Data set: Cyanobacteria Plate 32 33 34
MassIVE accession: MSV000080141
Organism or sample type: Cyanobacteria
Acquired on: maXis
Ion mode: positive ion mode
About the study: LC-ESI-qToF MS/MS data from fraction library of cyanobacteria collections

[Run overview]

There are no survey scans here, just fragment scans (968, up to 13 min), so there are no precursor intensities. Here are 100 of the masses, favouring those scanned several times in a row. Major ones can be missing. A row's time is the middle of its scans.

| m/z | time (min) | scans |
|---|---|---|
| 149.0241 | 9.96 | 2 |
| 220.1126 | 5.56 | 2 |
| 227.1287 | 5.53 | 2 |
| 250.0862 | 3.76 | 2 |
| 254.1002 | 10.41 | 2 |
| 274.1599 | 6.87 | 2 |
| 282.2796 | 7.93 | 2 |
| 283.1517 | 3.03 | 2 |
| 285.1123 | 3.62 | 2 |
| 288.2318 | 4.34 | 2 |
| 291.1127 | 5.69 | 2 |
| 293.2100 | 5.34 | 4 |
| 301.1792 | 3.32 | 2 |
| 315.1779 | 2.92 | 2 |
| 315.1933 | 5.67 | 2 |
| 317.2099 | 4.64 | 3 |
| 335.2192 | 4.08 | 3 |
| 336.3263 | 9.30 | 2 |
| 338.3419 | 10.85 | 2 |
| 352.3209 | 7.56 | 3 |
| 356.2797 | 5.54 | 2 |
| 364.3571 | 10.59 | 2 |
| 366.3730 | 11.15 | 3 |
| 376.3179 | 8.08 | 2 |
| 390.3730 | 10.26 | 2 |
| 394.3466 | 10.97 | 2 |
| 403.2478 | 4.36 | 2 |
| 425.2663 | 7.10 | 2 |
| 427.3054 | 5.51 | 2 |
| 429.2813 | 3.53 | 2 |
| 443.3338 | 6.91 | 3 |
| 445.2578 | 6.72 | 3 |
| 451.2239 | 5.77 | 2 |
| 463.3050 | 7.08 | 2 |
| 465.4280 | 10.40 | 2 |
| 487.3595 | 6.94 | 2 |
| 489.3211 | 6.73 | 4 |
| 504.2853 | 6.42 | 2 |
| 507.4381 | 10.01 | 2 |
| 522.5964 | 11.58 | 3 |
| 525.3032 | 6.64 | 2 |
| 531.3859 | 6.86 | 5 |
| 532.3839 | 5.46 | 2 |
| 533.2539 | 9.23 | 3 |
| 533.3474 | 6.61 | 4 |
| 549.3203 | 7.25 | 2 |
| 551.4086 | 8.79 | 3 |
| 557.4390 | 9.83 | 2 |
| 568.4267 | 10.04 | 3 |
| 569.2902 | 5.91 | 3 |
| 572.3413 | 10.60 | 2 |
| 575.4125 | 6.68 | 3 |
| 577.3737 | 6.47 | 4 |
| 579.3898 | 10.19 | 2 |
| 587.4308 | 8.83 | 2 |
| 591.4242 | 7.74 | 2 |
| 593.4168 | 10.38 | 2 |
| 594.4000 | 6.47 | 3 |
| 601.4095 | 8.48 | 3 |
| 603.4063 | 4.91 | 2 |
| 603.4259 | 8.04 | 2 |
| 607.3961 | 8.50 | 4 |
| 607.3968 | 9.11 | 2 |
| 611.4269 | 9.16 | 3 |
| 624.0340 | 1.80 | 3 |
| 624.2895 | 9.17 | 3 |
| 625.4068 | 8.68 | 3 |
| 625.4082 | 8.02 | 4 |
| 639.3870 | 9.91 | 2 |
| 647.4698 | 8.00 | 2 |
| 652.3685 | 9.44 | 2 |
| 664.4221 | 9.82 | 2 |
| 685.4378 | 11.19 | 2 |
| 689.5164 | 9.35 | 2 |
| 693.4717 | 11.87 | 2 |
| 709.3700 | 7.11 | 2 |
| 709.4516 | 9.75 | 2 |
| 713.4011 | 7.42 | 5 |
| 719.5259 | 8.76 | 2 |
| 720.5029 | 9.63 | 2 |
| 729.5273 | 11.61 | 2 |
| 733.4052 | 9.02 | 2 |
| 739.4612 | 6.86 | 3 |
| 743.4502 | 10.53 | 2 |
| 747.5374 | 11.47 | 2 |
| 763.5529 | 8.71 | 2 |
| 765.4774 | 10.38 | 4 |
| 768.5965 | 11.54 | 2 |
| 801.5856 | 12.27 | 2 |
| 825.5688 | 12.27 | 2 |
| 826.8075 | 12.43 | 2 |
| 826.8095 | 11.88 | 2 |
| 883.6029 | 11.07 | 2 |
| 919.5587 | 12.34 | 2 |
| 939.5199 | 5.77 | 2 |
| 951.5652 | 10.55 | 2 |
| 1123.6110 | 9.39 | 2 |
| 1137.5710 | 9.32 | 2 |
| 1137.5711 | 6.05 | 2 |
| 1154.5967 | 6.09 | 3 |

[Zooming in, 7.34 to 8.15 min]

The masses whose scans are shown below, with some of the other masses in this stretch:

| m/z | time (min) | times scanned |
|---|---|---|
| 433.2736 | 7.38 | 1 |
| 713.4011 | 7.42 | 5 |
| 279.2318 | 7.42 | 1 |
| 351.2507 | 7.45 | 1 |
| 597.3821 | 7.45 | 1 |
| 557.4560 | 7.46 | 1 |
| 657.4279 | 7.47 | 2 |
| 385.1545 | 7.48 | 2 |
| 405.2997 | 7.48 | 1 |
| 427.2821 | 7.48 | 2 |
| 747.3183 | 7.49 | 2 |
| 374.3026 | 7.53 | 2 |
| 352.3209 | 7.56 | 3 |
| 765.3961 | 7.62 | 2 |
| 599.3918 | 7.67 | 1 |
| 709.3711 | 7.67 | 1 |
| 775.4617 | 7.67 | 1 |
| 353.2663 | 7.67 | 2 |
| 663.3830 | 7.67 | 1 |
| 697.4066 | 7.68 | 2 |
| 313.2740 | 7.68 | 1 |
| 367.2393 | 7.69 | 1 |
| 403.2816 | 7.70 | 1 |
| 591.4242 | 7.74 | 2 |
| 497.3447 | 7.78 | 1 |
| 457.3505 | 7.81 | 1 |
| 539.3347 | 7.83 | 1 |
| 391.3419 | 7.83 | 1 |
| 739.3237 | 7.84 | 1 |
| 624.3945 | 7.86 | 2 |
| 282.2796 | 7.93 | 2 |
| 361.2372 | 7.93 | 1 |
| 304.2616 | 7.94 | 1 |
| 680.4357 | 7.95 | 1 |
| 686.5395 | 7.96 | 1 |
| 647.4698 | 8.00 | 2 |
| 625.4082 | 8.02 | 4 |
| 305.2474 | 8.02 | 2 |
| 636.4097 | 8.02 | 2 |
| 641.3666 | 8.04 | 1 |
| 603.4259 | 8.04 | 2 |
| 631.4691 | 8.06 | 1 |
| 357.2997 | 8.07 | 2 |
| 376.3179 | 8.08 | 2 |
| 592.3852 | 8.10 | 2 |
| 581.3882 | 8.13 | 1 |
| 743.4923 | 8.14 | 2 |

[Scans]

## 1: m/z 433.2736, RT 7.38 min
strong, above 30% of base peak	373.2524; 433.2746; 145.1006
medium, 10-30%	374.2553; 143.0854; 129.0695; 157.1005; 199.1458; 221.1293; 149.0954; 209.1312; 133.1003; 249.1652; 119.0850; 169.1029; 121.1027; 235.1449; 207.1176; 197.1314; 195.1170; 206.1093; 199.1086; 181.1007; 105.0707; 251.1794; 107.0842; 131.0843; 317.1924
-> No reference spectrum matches. No formula scored well. Losses from the precursor: C2H4O2 to 373.2524. Low-mass fragments fit 157.1005 C12H13+, 145.1006 C11H13+, 143.0854 C11H11+, 129.0695 C10H9+, 119.0850 C9H11+.

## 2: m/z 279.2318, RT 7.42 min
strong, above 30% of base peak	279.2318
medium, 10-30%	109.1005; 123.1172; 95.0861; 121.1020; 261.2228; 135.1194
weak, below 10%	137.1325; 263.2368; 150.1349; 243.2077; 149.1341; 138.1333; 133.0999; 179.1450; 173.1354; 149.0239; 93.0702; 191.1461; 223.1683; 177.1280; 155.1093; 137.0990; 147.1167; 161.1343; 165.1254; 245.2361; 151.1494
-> Assigned product ions: 123.1172 C9H15+, 109.1005 C8H13+, 95.0861 C7H11+. The ion is C18H31O2+.

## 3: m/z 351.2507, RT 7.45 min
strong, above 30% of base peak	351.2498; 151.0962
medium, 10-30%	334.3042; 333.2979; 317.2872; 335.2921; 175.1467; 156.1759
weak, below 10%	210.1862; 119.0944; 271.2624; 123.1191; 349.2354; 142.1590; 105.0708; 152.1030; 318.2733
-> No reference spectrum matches. No formula scored well. Low-mass fragments fit 142.1590 C9H20N+, 105.0708 C8H9+.

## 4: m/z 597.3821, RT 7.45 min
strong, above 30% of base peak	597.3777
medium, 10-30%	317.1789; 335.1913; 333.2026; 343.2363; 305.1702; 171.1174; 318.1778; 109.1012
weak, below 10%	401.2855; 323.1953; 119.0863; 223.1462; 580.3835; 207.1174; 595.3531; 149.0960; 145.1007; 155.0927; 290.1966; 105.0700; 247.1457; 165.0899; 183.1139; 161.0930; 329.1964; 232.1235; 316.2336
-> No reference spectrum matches. No formula scored well. Low-mass fragments fit 171.1174 C13H15+, 145.1007 C11H13+, 119.0863 C9H11+, 109.1012 C8H13+, 105.0700 C8H9+.

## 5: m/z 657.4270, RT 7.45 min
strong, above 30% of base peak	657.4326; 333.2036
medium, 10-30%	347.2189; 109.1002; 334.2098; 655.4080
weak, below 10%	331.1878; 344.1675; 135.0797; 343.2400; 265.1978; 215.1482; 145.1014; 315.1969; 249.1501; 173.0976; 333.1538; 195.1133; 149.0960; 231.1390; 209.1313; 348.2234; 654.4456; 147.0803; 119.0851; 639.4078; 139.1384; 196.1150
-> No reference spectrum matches. No formula scored well. Low-mass fragments fit 145.1014 C11H13+, 119.0851 C9H11+.

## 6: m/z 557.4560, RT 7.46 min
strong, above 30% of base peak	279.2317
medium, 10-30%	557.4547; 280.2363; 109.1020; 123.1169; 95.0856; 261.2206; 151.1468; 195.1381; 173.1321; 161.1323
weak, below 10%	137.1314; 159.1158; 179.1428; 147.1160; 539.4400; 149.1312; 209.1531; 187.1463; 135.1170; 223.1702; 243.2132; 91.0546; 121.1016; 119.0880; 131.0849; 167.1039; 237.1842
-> The ion is C36H61O4+. Estimated probability 1.00. Class: Fatty Acyls.

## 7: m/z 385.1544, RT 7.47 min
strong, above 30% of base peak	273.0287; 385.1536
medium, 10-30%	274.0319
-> Likely 2-Ethylhexyl diphenyl phosphate, CCCCC(CC)COP(=O)(Oc1ccccc1)Oc1ccccc1 (C20H27O4P, [M+Na]+). Estimated probability 0.86. Class: Organic phosphoric acids and derivatives.
Ranked candidates for C20H27O4P [M+Na]+: 2-Ethylhexyl diphenyl phosphate, CCCCC(CC)COP(=O)(Oc1ccccc1)Oc1ccccc1 (0.86) | other (0.14)

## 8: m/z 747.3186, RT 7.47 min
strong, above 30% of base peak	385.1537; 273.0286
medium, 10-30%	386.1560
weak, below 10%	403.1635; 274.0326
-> Comes out with scan 7, and the two masses fit one molecule, C20H27O4P, as [M+Na]+ there and [2M+Na]+ here. So this ion is probably C40H54NaO8P2+.

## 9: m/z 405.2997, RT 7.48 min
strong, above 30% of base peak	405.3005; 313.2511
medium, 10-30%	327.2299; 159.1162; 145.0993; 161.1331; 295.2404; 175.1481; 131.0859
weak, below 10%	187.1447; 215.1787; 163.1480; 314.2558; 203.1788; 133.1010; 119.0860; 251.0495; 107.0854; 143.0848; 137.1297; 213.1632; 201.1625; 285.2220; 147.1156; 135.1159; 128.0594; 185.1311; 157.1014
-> Likely formula C25H40O4 ([M+H]+, ion C25H41O4+). Estimated probability 0.80. Class: Glycerolipids.

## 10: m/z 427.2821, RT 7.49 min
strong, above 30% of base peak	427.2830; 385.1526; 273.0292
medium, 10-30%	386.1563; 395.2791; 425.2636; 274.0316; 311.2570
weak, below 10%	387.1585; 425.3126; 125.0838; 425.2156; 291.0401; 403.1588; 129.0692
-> Comes out with scan 9, and together they fit one molecule, C25H40O4, as [M+H]+ there and [M+Na]+ here. So this ion is probably C25H40NaO4+.

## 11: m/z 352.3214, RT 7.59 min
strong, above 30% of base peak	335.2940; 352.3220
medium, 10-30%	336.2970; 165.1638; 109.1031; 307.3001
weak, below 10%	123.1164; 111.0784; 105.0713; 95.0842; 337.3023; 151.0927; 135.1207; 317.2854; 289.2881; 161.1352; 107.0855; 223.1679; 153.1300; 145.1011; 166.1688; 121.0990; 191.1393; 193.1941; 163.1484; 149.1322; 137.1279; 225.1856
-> The ion is C22H42NO2+. Estimated probability 1.00.

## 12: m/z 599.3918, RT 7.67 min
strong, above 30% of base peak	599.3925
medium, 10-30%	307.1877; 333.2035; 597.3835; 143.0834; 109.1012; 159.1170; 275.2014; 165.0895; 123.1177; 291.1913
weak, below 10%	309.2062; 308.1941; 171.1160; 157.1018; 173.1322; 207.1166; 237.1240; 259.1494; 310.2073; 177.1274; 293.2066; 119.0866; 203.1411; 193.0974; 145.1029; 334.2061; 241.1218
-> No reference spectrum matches. No formula scored well. Low-mass fragments fit 173.1322 C13H17+, 159.1170 C12H15+, 157.1018 C12H13+, 123.1177 C9H15+, 109.1012 C8H13+.

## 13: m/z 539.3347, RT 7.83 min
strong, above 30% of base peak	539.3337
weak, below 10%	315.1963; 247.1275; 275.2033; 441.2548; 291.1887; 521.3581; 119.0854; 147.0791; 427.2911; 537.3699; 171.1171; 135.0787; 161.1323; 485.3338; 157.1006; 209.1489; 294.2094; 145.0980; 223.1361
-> Fragment formulas: 315.1963 C20H27O3+, 171.1171 C13H15+, 161.1323 C12H17+, 157.1006 C12H13+, 135.0787 C7H12NaO+, 119.0854 C9H11+. Ion formula probably C31H48NaO6+.

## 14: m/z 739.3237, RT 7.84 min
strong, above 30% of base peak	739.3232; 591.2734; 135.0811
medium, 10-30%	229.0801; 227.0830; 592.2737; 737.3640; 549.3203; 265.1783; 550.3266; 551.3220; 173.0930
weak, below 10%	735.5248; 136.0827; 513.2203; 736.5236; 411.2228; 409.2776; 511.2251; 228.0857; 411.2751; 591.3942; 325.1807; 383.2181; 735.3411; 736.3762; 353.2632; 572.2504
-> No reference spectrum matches. No formula scored well. Low-mass fragments fit 135.0811 C9H11O+.

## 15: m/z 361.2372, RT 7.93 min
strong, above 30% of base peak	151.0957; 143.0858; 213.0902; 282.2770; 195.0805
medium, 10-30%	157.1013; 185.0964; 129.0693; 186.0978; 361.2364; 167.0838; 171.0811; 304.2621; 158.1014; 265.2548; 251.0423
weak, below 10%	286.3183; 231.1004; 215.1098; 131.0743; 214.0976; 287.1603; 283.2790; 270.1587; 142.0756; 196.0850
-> Peaks explained: 195.0805 C14H11O+, 157.1013 C12H13+, 151.0957 C6H15O4+, 143.0858 C11H11+. The ion is C22H33O4+. Estimated probability 0.96.
Ranked candidates for C22H32O4 [M+H]+: CCCCOC(=O)CCC1CCC(C(=O)OCCCC)c2ccccc21 (0.13) | other (0.87)

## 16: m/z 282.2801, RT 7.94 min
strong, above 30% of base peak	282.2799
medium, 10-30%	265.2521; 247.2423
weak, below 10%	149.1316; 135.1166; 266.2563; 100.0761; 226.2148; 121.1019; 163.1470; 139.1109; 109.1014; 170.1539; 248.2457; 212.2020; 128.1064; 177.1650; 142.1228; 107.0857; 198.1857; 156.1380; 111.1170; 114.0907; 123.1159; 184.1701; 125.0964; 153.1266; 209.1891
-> Assigned ions: 265.2521 C18H33O+, 247.2423 C18H31+, 149.1316 C11H17+, 135.1166 C10H15+, 121.1019 C9H13+, 100.0761 C5H10NO+. Tentatively the lipid FA 18:1 amide (C18H35NO, [M+H]+). Estimated probability 0.59.

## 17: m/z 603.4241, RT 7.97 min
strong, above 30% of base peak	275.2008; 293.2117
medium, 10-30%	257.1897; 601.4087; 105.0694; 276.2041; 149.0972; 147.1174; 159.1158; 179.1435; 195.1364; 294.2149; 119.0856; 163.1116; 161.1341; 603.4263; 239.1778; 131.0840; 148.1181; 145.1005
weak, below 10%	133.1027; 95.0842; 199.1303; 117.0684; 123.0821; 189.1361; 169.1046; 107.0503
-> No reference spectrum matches. No formula scored well. Low-mass fragments fit 147.1174 C11H15+, 145.1005 C11H13+, 119.0856 C9H11+, 105.0694 C8H9+.

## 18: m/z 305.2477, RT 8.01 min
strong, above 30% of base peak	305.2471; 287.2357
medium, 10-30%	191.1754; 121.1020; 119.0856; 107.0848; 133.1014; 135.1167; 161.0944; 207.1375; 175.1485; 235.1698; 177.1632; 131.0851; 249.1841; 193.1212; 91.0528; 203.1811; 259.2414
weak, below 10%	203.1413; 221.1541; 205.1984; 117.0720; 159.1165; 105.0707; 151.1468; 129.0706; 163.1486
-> The ion is C20H33O2+. Estimated probability 1.00.

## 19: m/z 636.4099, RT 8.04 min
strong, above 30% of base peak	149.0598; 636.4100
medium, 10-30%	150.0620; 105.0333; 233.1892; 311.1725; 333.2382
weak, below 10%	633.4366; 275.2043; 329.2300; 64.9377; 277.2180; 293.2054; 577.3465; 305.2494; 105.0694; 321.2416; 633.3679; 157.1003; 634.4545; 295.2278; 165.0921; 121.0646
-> Likely formula C35H54O9 ([M+NH4]+, ion C35H58NO9+). Estimated probability 0.84. Class: Benzene and substituted derivatives.
Ranked candidates for C35H54O9 [M+NH4]+: CC(C)(C)CC(C)(C)c1ccc(OCCOCCOCCOCCOCCOCCOCCOC(=O)c2ccccc2)cc1 (in silico) (0.17) | CCCCCCCCc1ccc(OCCOCCOCCOCCOCCOCCOCCOC(=O)c2ccccc2)cc1 (0.04) | other (0.79)

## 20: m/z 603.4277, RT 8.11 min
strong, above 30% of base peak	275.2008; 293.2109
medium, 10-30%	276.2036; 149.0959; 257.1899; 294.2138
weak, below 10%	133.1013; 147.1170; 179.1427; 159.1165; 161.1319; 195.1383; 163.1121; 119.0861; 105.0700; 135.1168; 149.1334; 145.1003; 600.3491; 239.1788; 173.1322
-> Ion formula probably C36H59O7+. Another ion of the same compound would help confirm this. Estimated probability 0.74.

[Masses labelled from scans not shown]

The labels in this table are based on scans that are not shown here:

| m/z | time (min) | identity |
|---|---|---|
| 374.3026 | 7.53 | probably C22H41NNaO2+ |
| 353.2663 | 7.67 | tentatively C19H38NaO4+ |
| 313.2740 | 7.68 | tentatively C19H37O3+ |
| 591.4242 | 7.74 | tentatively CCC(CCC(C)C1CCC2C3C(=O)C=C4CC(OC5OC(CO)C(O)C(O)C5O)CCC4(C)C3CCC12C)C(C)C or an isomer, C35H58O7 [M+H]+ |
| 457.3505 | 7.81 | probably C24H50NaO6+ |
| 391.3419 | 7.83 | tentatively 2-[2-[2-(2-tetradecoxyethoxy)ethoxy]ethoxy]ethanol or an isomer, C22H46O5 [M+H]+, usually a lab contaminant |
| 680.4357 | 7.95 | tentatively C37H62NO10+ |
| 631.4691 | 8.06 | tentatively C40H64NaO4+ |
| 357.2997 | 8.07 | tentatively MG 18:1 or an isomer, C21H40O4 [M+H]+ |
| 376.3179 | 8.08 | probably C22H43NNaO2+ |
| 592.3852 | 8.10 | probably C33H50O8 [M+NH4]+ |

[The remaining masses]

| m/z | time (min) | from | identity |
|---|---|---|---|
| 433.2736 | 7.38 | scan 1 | not assigned |
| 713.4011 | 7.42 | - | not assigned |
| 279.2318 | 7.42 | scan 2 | probably C18H31O2+ |
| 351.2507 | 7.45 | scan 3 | not assigned |
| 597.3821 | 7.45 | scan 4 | not assigned |
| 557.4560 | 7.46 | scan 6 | C36H61O4+ |
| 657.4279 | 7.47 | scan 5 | not assigned |
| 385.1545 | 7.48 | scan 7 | likely 2-Ethylhexyl diphenyl phosphate, C20H27O4P [M+Na]+, usually a lab contaminant |
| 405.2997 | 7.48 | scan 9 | probably C25H40O4 [M+H]+ |
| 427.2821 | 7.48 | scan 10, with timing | probably [M+Na]+ of the molecule that gives 405.2997 (C25H40O4) |
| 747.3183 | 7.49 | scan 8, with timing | probably [2M+Na]+ of the molecule that gives 385.1545 (likely 2-Ethylhexyl diphenyl phosphate), usually a lab contaminant |
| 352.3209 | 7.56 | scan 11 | C22H42NO2+ |
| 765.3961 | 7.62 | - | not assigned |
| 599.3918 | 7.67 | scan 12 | not assigned |
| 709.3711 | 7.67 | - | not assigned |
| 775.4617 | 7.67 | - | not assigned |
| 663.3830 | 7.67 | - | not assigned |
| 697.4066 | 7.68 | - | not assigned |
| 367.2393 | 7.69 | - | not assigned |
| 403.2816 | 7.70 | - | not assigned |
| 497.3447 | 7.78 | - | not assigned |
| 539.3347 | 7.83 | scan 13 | tentatively C31H48NaO6+ |
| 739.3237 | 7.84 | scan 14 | not assigned |
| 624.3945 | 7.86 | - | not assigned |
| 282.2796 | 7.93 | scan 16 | tentatively FA 18:1 amide, C18H35NO [M+H]+, usually a lab contaminant |
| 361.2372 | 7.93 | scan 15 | C22H33O4+ |
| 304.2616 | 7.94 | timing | probably [M+Na]+ of the molecule that gives 282.2796 (tentatively FA 18:1 amide), usually a lab contaminant |
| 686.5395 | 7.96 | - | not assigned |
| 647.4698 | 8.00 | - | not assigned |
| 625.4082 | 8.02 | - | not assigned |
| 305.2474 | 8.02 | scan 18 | C20H33O2+ |
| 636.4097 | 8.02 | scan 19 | probably C35H54O9 [M+NH4]+ |
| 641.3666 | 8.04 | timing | probably [M+Na]+ of the molecule that gives 636.4097 (C35H54O9) |
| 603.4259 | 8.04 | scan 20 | tentatively C36H59O7+ |
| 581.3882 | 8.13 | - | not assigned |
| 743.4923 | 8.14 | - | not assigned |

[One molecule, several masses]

- At 7.48 min, 2 masses probably come from one molecule, likely 2-Ethylhexyl diphenyl phosphate (C20H27O4P), usually a lab contaminant: 385.1545 [M+Na]+ and 747.3183 [2M+Na]+.
- At 7.48 min, 2 masses probably come from one molecule, C25H40O4: 405.2997 [M+H]+ and 427.2821 [M+Na]+.
- At 7.93 min, 2 masses probably come from one molecule, tentatively FA 18:1 amide (C18H35NO), usually a lab contaminant: 282.2796 [M+H]+ and 304.2616 [M+Na]+.
- At 8.02 min, 2 masses probably come from one molecule, C35H54O9: 636.4097 [M+NH4]+ and 641.3666 [M+Na]+.